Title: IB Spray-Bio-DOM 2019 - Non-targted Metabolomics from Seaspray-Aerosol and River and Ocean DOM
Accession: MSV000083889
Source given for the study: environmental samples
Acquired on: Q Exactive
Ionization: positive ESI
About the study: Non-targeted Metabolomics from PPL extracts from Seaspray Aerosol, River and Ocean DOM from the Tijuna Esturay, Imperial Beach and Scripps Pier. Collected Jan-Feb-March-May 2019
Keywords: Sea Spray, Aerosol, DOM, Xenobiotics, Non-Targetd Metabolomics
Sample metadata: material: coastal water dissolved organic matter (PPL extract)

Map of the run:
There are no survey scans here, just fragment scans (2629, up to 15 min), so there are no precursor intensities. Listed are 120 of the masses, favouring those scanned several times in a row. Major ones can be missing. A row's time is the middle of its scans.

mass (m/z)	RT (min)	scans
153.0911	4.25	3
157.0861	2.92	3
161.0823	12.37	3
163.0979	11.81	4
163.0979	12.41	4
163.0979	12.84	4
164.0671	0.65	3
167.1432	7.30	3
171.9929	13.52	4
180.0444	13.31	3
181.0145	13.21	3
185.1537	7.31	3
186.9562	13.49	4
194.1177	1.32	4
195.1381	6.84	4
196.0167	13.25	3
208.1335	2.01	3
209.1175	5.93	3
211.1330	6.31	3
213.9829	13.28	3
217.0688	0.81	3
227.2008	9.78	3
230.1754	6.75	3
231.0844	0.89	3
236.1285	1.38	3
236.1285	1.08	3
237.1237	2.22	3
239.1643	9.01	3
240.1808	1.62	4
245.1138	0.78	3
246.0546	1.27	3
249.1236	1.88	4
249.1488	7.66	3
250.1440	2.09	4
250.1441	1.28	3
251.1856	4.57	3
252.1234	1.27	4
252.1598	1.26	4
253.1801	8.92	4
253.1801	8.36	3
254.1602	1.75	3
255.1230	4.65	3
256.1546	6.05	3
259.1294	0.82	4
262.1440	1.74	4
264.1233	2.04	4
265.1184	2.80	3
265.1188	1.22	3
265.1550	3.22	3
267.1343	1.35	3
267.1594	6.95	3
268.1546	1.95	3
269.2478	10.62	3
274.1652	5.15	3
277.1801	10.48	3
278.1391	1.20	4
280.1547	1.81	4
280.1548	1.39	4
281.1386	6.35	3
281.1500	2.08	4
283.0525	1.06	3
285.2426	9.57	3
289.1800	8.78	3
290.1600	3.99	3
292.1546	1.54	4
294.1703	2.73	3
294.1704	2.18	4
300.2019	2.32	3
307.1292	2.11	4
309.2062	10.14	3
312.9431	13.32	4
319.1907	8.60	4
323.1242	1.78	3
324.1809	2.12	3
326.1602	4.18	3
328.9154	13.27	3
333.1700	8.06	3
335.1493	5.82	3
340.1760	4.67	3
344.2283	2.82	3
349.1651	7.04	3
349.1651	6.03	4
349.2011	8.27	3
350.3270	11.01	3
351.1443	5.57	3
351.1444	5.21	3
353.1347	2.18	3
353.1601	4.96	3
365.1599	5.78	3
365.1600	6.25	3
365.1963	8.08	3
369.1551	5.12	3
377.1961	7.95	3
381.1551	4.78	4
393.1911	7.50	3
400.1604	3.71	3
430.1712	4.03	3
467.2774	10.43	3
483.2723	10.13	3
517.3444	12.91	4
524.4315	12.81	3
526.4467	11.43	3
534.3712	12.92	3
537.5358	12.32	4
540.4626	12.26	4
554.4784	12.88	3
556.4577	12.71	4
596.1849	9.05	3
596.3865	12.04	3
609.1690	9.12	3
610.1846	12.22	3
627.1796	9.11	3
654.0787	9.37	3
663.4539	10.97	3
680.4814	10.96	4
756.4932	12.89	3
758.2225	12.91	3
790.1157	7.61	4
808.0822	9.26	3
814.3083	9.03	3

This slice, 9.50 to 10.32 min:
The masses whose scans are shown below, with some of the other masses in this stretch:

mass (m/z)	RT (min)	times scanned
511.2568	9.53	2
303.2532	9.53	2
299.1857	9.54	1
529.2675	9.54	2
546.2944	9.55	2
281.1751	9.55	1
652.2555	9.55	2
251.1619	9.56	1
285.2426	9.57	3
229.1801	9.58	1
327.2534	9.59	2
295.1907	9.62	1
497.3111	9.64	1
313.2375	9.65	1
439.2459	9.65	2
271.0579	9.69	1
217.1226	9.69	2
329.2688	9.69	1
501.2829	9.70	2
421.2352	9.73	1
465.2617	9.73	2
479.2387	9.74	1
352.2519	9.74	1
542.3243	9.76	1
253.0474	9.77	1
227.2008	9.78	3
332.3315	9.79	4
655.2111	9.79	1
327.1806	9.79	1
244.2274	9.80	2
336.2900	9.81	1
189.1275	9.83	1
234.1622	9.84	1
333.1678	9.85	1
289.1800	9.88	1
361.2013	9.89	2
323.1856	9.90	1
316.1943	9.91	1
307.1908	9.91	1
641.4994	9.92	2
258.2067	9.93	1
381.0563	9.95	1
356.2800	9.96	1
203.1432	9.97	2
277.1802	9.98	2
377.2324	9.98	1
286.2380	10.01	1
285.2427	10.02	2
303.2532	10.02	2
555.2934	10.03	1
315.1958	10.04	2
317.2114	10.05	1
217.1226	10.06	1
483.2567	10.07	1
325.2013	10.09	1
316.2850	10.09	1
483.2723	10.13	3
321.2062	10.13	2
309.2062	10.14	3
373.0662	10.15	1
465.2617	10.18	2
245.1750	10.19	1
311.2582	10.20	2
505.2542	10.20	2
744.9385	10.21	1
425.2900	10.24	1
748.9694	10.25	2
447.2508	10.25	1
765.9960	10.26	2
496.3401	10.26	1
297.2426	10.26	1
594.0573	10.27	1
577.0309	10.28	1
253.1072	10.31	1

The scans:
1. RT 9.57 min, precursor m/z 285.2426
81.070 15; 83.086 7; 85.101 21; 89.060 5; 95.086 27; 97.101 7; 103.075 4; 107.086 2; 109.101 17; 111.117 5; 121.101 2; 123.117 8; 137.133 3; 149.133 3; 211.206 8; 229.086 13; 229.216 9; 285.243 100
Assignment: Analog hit: MG 18:1 | [M+H-H2O]+ | delta -54.0470 | -C4H6. Ion formula C17H33O3+. The formula is firmer than the structure.
Peak formulas, by exact mass: 285.243: precursor; 229.216: C14H29O2+ loss of C3H4O; 211.206: C14H27O+ loss of C3H6O2; 149.133: C11H17+; 137.133: C10H17+ loss of C7H16O3; 123.117: C9H15+ loss of C8H18O3; 111.117: C8H15+ loss of C9H18O3; 109.101: C8H13+ loss of C9H20O3; 107.086: C8H11+; 97.101: C7H13+ loss of C10H20O3; 95.086: C7H11+ loss of C10H22O3; 85.101: C6H13+; 83.086: C6H11+; 81.070: C6H9+

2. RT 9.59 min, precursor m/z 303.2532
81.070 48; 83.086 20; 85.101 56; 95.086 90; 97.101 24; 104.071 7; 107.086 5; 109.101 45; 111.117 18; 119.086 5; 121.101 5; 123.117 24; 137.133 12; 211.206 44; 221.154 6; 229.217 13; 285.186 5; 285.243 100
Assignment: [M+H]+ of C17H34O4. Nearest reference: MG 14:0; the fit is partial. Branching and the place of the chain on the backbone are not determined.
Peak formulas, by exact mass: 285.243: C17H33O3+ loss of H2O; 229.217: C14H29O2+ loss of C3H6O2; 211.206: C14H27O+ loss of C3H8O3; 137.133: C10H17+; 123.117: C9H15+; 111.117: C8H15+ loss of C9H20O4; 109.101: C8H13+; 97.101: C7H13+; 95.086: C7H11+; 85.101: C6H13+; 83.086: C6H11+; 81.070: C6H9+

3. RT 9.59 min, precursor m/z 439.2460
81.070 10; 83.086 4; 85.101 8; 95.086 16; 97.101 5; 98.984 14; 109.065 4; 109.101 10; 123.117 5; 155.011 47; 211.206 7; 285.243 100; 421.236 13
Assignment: Ion formula C20H40O8P+; adduct and structure open.
Peak formulas, by exact mass: 421.236: C20H38O7P+ loss of H2O; 285.243: C17H33O3+ loss of C3H7O5P; 211.206: C14H27O+; 155.011: C3H8O5P+; 123.117: C9H15+; 109.101: C8H13+; 109.065: C7H9O+; 98.984: H4O4P+; 97.101: C7H13+; 95.086: C7H11+; 85.101: C6H13+; 83.086: C6H11+; 81.070: C6H9+

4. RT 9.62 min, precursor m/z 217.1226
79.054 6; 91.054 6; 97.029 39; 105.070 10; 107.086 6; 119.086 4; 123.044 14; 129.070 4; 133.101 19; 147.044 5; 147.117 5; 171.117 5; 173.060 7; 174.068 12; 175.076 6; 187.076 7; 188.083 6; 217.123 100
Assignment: Ion formula C14H17O2+; adduct and structure open.
Peak formulas, by exact mass: 217.123: precursor; 188.083: C12H12O2+•; 187.076: C12H11O2+ loss of C2H6; 175.076: C11H11O2+ loss of C3H6; 174.068: C11H10O2+•; 173.060: C11H9O2+ loss of C3H8; 171.117: C13H15+ loss of CH2O2; 147.117: C11H15+ loss of C3H2O2; 147.044: C9H7O2+ loss of C5H10; 133.101: C10H13+ loss of C4H4O2; 129.070: C10H9+ loss of C4H8O2; 123.044: C7H7O2+ loss of C7H10; 119.086: C9H11+ loss of C5H6O2; 107.086: C8H11+ loss of C6H6O2; 105.070: C8H9+ loss of C6H8O2; 97.029: C5H5O2+ loss of C9H12; 91.054: C7H7+ loss of C7H10O2; 79.054: C6H7+ loss of C8H10O2

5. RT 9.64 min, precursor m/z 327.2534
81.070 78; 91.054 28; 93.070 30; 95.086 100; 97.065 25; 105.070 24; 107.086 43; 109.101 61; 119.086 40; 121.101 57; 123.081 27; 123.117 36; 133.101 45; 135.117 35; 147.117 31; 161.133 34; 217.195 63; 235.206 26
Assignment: Ion formula C19H35O4+; adduct and structure open.
Peak formulas, by exact mass: 235.206: C16H27O+ loss of C3H8O3; 217.195: C16H25+; 161.133: C12H17+; 147.117: C11H15+; 135.117: C10H15+ loss of C9H20O4; 133.101: C10H13+; 123.117: C9H15+; 119.086: C9H11+; 109.101: C8H13+; 107.086: C8H11+; 105.070: C8H9+; 97.065: C6H9O+; 95.086: C7H11+; 93.070: C7H9+; 91.054: C7H7+; 81.070: C6H9+

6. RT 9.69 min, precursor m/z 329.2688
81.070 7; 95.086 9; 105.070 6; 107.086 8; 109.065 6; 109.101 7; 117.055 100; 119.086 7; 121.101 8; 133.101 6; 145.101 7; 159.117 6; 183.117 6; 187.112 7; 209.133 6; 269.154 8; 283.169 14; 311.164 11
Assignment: Ion formula probably C19H37O4+.
Peak formulas, by exact mass: 159.117: C12H15+; 145.101: C11H13+; 133.101: C10H13+; 119.086: C9H11+; 117.055: C5H9O3+; 109.101: C8H13+; 109.065: C7H9O+; 107.086: C8H11+; 105.070: C8H9+; 95.086: C7H11+; 81.070: C6H9+

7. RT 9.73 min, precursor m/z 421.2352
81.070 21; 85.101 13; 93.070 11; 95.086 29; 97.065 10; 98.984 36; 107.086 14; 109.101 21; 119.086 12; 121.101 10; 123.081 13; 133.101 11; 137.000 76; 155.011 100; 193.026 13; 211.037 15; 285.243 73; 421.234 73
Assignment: Tentatively the lipid LPG 14:0 (C20H41O9P, [M+H-2H2O]+).
Peak formulas, by exact mass: 421.234: precursor; 285.243: C17H33O3+ loss of C3H5O4P; 211.037: C6H12O6P+; 193.026: C6H10O5P+; 155.011: C3H8O5P+; 137.000: C3H6O4P+; 133.101: C10H13+; 119.086: C9H11+; 109.101: C8H13+; 107.086: C8H11+; 98.984: H4O4P+; 97.065: C6H9O+; 95.086: C7H11+; 93.070: C7H9+; 85.101: C6H13+; 81.070: C6H9+

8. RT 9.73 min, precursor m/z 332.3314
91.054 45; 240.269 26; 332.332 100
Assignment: Benzyl-dimethyl-tetradecylammonium, CCCCCCCCCCCCCC[N+](C)(C)Cc1ccccc1 or a close isomer (C23H42N, [M]+).
Peak formulas, by exact mass: 332.332: precursor; 240.269: C16H34N+ loss of C7H8; 91.054: C7H7+

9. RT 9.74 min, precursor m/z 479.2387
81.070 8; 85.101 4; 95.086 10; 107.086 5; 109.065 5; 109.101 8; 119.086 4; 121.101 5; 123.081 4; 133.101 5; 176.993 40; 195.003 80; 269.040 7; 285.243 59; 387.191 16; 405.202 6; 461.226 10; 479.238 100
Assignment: Probably LPG 14:0, C20H41O9P, as [M+Na]+.
Peak formulas, by exact mass: 479.238: precursor; 405.202: C17H35NaO7P+ loss of C3H6O2; 387.191: C17H33NaO6P+ loss of C3H8O3; 285.243: C17H33O3+ loss of C3H8NaO6P; 269.040: C6H15NaO8P+; 195.003: C3H9NaO6P+; 176.993: C3H7NaO5P+; 133.101: C10H13+; 119.086: C9H11+; 109.101: C8H13+; 109.065: C7H9O+; 107.086: C8H11+; 95.086: C7H11+; 85.101: C6H13+; 81.070: C6H9+

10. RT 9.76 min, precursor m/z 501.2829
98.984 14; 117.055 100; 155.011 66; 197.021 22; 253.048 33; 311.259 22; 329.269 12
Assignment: Tentatively the lipid LPG 16:0;O (C22H45O10P, [M+H]+).
Peak formulas, by exact mass: 329.269: C19H37O4+ loss of C3H9O6P; 311.259: C19H35O3+; 253.048: C8H14O7P+; 197.021: C5H10O6P+; 155.011: C3H8O5P+; 117.055: C5H9O3+; 98.984: H4O4P+

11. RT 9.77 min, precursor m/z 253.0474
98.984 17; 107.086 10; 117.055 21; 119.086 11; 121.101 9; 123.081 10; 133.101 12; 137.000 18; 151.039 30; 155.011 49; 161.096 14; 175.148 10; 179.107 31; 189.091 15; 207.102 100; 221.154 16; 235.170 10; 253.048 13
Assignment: By mass alone: 117.055 C5H9O3+. No confident formula. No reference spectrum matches.

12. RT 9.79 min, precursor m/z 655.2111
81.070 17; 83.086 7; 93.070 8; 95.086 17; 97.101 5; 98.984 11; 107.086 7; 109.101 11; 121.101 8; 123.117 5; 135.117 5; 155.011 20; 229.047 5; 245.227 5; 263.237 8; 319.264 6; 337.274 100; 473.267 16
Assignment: By mass alone: 109.101 C8H13+, 107.086 C8H11+, 97.101 C7H13+, 95.086 C7H11+, 93.070 C7H9+, 83.086 C6H11+, 81.070 C6H9+. No confident formula. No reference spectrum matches.

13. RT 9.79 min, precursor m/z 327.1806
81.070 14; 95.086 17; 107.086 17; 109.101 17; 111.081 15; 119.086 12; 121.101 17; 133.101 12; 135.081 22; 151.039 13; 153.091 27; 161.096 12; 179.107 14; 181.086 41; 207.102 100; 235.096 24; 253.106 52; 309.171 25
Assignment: C17H27O6+; most likely C17H26O6 as [M+H]+. No structure assigned.
Peak formulas, by exact mass: 309.171: C17H25O5+ loss of H2O; 207.102: C12H15O3+ loss of C5H12O3; 181.086: C10H13O3+ loss of C7H14O3; 179.107: C11H15O2+ loss of C6H12O4; 161.096: C11H13O+ loss of C6H14O5; 153.091: C9H13O2+ loss of C8H14O4; 151.039: C8H7O3+ loss of C9H20O3; 135.081: C9H11O+ loss of C8H16O5; 133.101: C10H13+ loss of C7H14O6; 119.086: C9H11+; 111.081: C7H11O+; 109.101: C8H13+; 107.086: C8H11+; 95.086: C7H11+; 81.070: C6H9+

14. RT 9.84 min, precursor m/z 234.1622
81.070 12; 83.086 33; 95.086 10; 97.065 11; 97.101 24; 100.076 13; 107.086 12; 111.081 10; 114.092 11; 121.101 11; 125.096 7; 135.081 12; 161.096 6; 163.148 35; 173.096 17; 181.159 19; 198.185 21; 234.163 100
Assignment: Ion formula probably C12H25ClNO+.
Peak formulas, by exact mass: 234.163: precursor; 198.185: C12H24NO+ loss of HCl; 125.096: C8H13O+; 114.092: C6H12NO+ loss of C6H13Cl; 111.081: C7H11O+; 107.086: C8H11+; 100.076: C5H10NO+ loss of C7H15Cl; 97.101: C7H13+ loss of C5H12ClNO; 97.065: C6H9O+; 95.086: C7H11+; 83.086: C6H11+ loss of C6H14ClNO; 81.070: C6H9+

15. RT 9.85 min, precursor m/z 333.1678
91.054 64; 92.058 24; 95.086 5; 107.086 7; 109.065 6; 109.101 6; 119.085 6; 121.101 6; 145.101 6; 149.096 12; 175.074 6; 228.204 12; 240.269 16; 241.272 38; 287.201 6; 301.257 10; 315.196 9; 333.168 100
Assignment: Ion formula C17H26NaO5+; adduct and structure open. Another ion of the same compound would help confirm this.

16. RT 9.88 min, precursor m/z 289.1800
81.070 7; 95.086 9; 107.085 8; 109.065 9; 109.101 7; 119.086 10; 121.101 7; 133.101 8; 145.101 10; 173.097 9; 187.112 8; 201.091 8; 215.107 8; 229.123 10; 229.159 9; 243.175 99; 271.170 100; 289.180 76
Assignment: Ion formula C18H25O3+; adduct and structure open. This scan alone may not settle the call.
Peak formulas, by exact mass: 289.180: precursor; 271.170: C18H23O2+ loss of H2O; 243.175: C17H23O+ loss of CH2O2; 229.159: C16H21O+ loss of C2H4O2; 229.123: C15H17O2+ loss of C3H8O; 215.107: C14H15O2+ loss of C4H10O; 201.091: C13H13O2+ loss of C5H12O; 187.112: C13H15O+ loss of C5H10O2; 173.097: C12H13O+ loss of C6H12O2; 145.101: C11H13+ loss of C7H12O3; 133.101: C10H13+ loss of C8H12O3; 119.086: C9H11+ loss of C9H14O3; 109.101: C8H13+ loss of C10H12O3; 109.065: C7H9O+ loss of C11H16O2; 107.085: C8H11+ loss of C10H14O3; 95.086: C7H11+ loss of C11H14O3; 81.070: C6H9+

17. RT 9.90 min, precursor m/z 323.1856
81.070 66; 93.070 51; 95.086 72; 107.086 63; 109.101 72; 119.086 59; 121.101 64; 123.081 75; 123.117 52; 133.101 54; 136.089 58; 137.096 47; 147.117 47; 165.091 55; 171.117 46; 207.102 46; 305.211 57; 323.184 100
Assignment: Ion formula probably C18H27O5+.
Peak formulas, by exact mass: 323.184: precursor; 207.102: C12H15O3+ loss of C6H12O2; 171.117: C13H15+ loss of C5H12O5; 165.091: C10H13O2+ loss of C8H14O3; 147.117: C11H15+ loss of C7H12O5; 137.096: C9H13O+ loss of C9H14O4; 136.089: C9H12O+•; 133.101: C10H13+ loss of C8H14O5; 123.117: C9H15+; 119.086: C9H11+; 109.101: C8H13+; 107.086: C8H11+; 95.086: C7H11+; 93.070: C7H9+; 81.070: C6H9+

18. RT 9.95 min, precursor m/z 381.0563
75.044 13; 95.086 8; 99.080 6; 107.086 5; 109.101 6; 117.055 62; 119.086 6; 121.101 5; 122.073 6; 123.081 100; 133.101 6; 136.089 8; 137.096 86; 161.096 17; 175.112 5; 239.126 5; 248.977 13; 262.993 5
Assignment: By mass alone: 137.096 C9H13O+, 133.101 C10H13+, 119.086 C9H11+, 117.055 C5H9O3+, 109.101 C8H13+, 99.080 C6H11O+, 95.086 C7H11+, 75.044 C3H7O2+. Candidate ion formulas, none certain: C15H18BrN4O3+ 0.14. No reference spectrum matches.

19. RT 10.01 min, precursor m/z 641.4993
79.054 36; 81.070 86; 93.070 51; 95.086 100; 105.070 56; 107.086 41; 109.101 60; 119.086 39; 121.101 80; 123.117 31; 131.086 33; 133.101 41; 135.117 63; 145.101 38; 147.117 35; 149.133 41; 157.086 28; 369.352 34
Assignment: C37H69O8+; most likely C37H68O8 as [M+H]+. No structure assigned.
Peak formulas, by exact mass: 157.086: C8H13O3+; 149.133: C11H17+; 147.117: C11H15+; 145.101: C11H13+; 135.117: C10H15+; 133.101: C10H13+; 131.086: C10H11+; 123.117: C9H15+; 119.086: C9H11+; 109.101: C8H13+; 107.086: C8H11+; 105.070: C8H9+; 95.086: C7H11+; 93.070: C7H9+; 81.070: C6H9+; 79.054: C6H7+

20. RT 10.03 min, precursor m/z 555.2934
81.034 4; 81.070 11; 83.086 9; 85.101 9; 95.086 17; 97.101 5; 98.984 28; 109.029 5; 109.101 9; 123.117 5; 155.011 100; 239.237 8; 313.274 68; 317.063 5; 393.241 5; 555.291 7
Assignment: Probably LPI 16:0, C25H49O12P, as [M+H-H2O]+.
Peak formulas, by exact mass: 555.291: precursor; 393.241: C19H38O6P+ loss of C6H10O5; 317.063: C9H18O10P+; 313.274: C19H37O3+; 239.237: C16H31O+; 155.011: C3H8O5P+; 123.117: C9H15+; 109.101: C8H13+; 109.029: C6H5O2+; 98.984: H4O4P+; 97.101: C7H13+; 95.086: C7H11+; 85.101: C6H13+; 83.086: C6H11+; 81.070: C6H9+; 81.034: C5H5O+

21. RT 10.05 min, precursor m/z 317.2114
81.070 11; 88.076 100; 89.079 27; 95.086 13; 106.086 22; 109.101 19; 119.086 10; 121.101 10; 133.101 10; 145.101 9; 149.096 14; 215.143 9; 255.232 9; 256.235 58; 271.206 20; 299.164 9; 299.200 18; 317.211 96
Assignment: Ion formula C20H29O3+; adduct and structure open.

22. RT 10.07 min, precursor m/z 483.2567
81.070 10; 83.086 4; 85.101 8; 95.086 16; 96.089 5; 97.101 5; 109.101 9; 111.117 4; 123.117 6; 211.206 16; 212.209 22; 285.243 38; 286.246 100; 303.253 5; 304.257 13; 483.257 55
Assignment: Ion formula probably C23H40NaO9+.

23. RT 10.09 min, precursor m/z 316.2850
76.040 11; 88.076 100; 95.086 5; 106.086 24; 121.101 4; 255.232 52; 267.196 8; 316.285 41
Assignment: [M+H]+ of C18H37NO3; a weak lead is N,N-bis(2-hydroxyethyl)tetradecanamide, CCCCCCCCCCCCCC(=O)N(CCO)CCO or something close to it.
Peak formulas, by exact mass: 316.285: precursor; 255.232: C16H31O2+ loss of C2H7NO; 106.086: C4H12NO2+; 95.086: C7H11+; 88.076: C4H10NO+; 76.040: C2H6NO2+

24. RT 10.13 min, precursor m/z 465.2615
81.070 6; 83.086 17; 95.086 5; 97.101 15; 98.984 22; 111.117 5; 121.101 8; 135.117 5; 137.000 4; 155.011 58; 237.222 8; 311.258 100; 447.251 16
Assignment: Ion formula probably C22H42O8P+.
Peak formulas, by exact mass: 447.251: C22H40O7P+ loss of H2O; 311.258: C19H35O3+ loss of C3H7O5P; 237.222: C16H29O+; 155.011: C3H8O5P+; 137.000: C3H6O4P+; 135.117: C10H15+; 111.117: C8H15+; 98.984: H4O4P+; 97.101: C7H13+; 95.086: C7H11+; 83.086: C6H11+; 81.070: C6H9+

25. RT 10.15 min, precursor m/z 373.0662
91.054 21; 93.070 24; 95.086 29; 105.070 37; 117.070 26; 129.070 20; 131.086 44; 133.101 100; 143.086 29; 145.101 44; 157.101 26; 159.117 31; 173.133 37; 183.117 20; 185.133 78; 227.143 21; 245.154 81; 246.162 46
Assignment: By mass alone: 159.117 C12H15+, 157.101 C12H13+, 145.101 C11H13+, 143.086 C11H11+, 133.101 C10H13+, 131.086 C10H11+, 129.070 C10H9+, 117.070 C9H9+, 105.070 C8H9+, 95.086 C7H11+, 93.070 C7H9+, 91.054 C7H7+. Commonly read as 91.054 (benzyl or tropylium), though other structures fit. No confident formula. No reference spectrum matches.

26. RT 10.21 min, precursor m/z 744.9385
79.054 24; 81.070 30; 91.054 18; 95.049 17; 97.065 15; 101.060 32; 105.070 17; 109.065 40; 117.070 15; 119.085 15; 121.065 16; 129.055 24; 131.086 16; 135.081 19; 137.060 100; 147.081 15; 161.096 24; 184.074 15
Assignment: By mass alone: 137.060 C8H9O2+, 135.081 C9H11O+, 131.086 C10H11+, 129.055 C6H9O3+, 121.065 C8H9O+, 119.085 C9H11+, 117.070 C9H9+, 109.065 C7H9O+, 105.070 C8H9+, 101.060 C5H9O2+, 97.065 C6H9O+, 95.049 C6H7O+, 91.054 C7H7+, 81.070 C6H9+, 79.054 C6H7+. Commonly read as 91.054 (benzyl or tropylium), though other structures fit. No confident formula. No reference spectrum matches.

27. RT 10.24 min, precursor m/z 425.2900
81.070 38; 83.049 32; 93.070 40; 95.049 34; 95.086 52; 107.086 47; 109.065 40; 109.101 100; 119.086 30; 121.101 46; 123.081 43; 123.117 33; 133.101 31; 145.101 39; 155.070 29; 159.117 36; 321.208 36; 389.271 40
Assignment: C24H41O6+; most likely C24H40O6 as [M+H]+. No structure assigned.
Peak formulas, by exact mass: 159.117: C12H15+; 155.070: C8H11O3+; 145.101: C11H13+; 133.101: C10H13+; 123.117: C9H15+; 119.086: C9H11+; 109.101: C8H13+; 109.065: C7H9O+; 107.086: C8H11+; 95.086: C7H11+; 95.049: C6H7O+; 93.070: C7H9+; 83.049: C5H7O+; 81.070: C6H9+

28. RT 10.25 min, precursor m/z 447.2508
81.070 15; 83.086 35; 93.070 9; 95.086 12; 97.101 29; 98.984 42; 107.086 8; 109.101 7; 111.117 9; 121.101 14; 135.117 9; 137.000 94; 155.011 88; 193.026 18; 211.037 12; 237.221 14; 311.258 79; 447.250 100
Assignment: Ion formula probably C22H40O7P+.
Peak formulas, by exact mass: 447.250: precursor; 311.258: C19H35O3+ loss of C3H5O4P; 237.221: C16H29O+; 211.037: C6H12O6P+; 193.026: C6H10O5P+; 155.011: C3H8O5P+; 137.000: C3H6O4P+; 135.117: C10H15+; 111.117: C8H15+; 109.101: C8H13+; 107.086: C8H11+; 98.984: H4O4P+; 97.101: C7H13+; 95.086: C7H11+; 93.070: C7H9+; 83.086: C6H11+; 81.070: C6H9+

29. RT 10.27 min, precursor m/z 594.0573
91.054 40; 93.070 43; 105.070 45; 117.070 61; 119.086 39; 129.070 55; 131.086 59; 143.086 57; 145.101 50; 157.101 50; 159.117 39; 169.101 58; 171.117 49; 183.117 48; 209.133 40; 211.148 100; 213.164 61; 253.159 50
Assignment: By mass alone: 171.117 C13H15+, 169.101 C13H13+, 159.117 C12H15+, 157.101 C12H13+, 145.101 C11H13+, 143.086 C11H11+, 131.086 C10H11+, 129.070 C10H9+, 119.086 C9H11+, 117.070 C9H9+, 105.070 C8H9+, 93.070 C7H9+, 91.054 C7H7+. Commonly read as 91.054 (benzyl or tropylium), though other structures fit. No confident formula. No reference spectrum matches.

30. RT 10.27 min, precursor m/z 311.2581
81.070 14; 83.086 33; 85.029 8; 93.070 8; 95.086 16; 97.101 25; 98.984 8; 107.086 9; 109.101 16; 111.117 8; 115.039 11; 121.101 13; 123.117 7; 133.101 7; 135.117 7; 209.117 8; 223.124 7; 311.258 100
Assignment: Ion formula C19H35O3+; adduct and structure open.
Peak formulas, by exact mass: 311.258: precursor; 135.117: C10H15+ loss of C9H20O3; 133.101: C10H13+; 123.117: C9H15+ loss of C10H20O3; 115.039: C5H7O3+ loss of C14H28; 111.117: C8H15+; 109.101: C8H13+; 107.086: C8H11+; 97.101: C7H13+; 95.086: C7H11+; 93.070: C7H9+; 85.029: C4H5O2+; 83.086: C6H11+; 81.070: C6H9+

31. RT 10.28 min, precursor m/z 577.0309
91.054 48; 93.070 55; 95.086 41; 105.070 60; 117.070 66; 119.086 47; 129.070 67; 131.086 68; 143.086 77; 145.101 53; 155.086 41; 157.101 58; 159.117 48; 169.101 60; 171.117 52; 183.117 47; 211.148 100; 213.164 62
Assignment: By mass alone: 171.117 C13H15+, 169.101 C13H13+, 159.117 C12H15+, 157.101 C12H13+, 155.086 C12H11+, 145.101 C11H13+, 143.086 C11H11+, 131.086 C10H11+, 129.070 C10H9+, 119.086 C9H11+, 117.070 C9H9+, 105.070 C8H9+, 95.086 C7H11+, 93.070 C7H9+, 91.054 C7H7+. Commonly read as 91.054 (benzyl or tropylium), though other structures fit. No confident formula. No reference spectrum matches.

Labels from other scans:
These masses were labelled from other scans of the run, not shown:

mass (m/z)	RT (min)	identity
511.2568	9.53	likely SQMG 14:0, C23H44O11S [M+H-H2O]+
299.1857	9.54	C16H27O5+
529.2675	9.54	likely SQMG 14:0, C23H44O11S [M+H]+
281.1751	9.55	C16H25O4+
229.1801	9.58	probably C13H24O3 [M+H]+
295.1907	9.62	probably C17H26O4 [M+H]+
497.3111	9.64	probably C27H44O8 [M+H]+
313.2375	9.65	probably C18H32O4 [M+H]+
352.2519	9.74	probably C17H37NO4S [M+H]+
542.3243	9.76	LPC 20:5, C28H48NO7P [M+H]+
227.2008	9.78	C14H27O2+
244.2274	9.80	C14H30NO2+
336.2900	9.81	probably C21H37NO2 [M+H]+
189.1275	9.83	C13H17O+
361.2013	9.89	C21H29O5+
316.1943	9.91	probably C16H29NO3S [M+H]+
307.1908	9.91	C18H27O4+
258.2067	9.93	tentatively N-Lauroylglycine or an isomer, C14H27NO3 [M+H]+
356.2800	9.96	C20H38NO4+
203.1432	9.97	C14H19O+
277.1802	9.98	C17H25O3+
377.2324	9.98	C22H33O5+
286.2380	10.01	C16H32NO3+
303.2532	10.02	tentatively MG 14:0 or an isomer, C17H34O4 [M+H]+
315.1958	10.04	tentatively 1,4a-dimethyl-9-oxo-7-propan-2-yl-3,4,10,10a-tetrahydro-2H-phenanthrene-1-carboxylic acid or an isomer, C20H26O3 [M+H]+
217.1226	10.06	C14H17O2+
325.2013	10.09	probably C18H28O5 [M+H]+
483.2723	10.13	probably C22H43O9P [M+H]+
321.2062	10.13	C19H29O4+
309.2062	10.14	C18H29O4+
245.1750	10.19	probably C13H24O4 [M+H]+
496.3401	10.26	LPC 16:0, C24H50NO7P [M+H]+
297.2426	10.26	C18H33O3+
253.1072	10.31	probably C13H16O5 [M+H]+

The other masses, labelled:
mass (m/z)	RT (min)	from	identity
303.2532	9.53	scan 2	tentatively MG 14:0 or an isomer, C17H34O4 [M+H]+
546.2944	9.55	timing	probably [M+NH4]+ of the molecule that gives 529.2675 (likely SQMG 14:0)
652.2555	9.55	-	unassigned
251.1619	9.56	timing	probably [M+Na]+ of the molecule that gives 229.1801 (C13H24O3)
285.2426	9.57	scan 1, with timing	probably [M+H-H2O]+ of the molecule that gives 303.2532 (tentatively MG 14:0 or an isomer)
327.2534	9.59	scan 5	C19H35O4+
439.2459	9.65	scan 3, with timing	probably [M+H-H2O]+ of the molecule that gives 421.2352 (tentatively LPG 14:0)
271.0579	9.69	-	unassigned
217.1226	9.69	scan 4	C14H17O2+
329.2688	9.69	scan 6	tentatively C19H37O4+
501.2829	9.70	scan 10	tentatively LPG 16:0;O, C22H45O10P [M+H]+
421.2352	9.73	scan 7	tentatively LPG 14:0, C20H41O9P [M+H-2H2O]+
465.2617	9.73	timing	probably [M+H-2H2O]+ of the molecule that gives 501.2829 (tentatively LPG 16:0;O)
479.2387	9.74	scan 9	likely LPG 14:0, C20H41O9P [M+Na]+
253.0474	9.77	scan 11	unassigned
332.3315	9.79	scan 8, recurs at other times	Benzyl-dimethyl-tetradecylammonium or an isomer, C23H42N [M]+, usually a lab contaminant (perhaps background, or a peak's tail)
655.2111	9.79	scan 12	unassigned
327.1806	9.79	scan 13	probably C17H26O6 [M+H]+
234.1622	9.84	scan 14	tentatively C12H25ClNO+
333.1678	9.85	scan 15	probably C17H26NaO5+
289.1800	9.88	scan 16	probably C18H25O3+
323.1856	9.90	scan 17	tentatively C18H27O5+
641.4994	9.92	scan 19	probably C37H68O8 [M+H]+
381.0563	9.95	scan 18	unassigned
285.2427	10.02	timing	probably [M+H-H2O]+ of the molecule that gives 303.2532 (tentatively MG 14:0 or an isomer)
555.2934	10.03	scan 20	likely LPI 16:0, C25H49O12P [M+H-H2O]+
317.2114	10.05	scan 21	probably C20H29O3+
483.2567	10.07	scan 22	tentatively C23H40NaO9+
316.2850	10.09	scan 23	tentatively N,N-bis(2-hydroxyethyl)tetradecanamide or an isomer, C18H37NO3 [M+H]+, usually a lab contaminant
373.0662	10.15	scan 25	unassigned
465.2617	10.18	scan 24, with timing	probably [M+H-H2O]+ of the molecule that gives 483.2723 (C22H43O9P)
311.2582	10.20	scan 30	C19H35O3+
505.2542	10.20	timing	probably [M+Na]+ of the molecule that gives 483.2723 (C22H43O9P)
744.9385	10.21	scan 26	unassigned
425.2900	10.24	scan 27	probably C24H40O6 [M+H]+
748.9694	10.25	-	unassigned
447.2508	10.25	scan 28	tentatively C22H40O7P+
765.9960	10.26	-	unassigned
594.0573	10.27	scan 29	unassigned
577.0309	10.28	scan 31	unassigned

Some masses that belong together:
- At 9.53 min, 2 masses probably come from one molecule, tentatively MG 14:0 or an isomer (C17H34O4): 303.2532 [M+H]+ and 285.2426 [M+H-H2O]+.
- At 9.54 min, 2 masses probably come from one molecule, likely SQMG 14:0 (C23H44O11S): 529.2675 [M+H]+ and 546.2944 [M+NH4]+.
- At 9.58 min, 2 masses probably come from one molecule, C13H24O3: 229.1801 [M+H]+ and 251.1619 [M+Na]+.
- At 9.70 min, 2 masses probably come from one molecule, tentatively LPG 16:0;O (C22H45O10P): 501.2829 [M+H]+ and 465.2617 [M+H-2H2O]+.
- At 9.73 min, 2 masses probably come from one molecule, tentatively LPG 14:0 (C20H41O9P): 421.2352 [M+H-2H2O]+ and 439.2459 [M+H-H2O]+.
- At 10.02 min, 2 masses probably come from one molecule, tentatively MG 14:0 or an isomer (C17H34O4): 303.2532 [M+H]+ and 285.2427 [M+H-H2O]+.
- At 10.13 min, 3 masses probably come from one molecule, C22H43O9P: 483.2723 [M+H]+, 505.2542 [M+Na]+ and 465.2617 [M+H-H2O]+.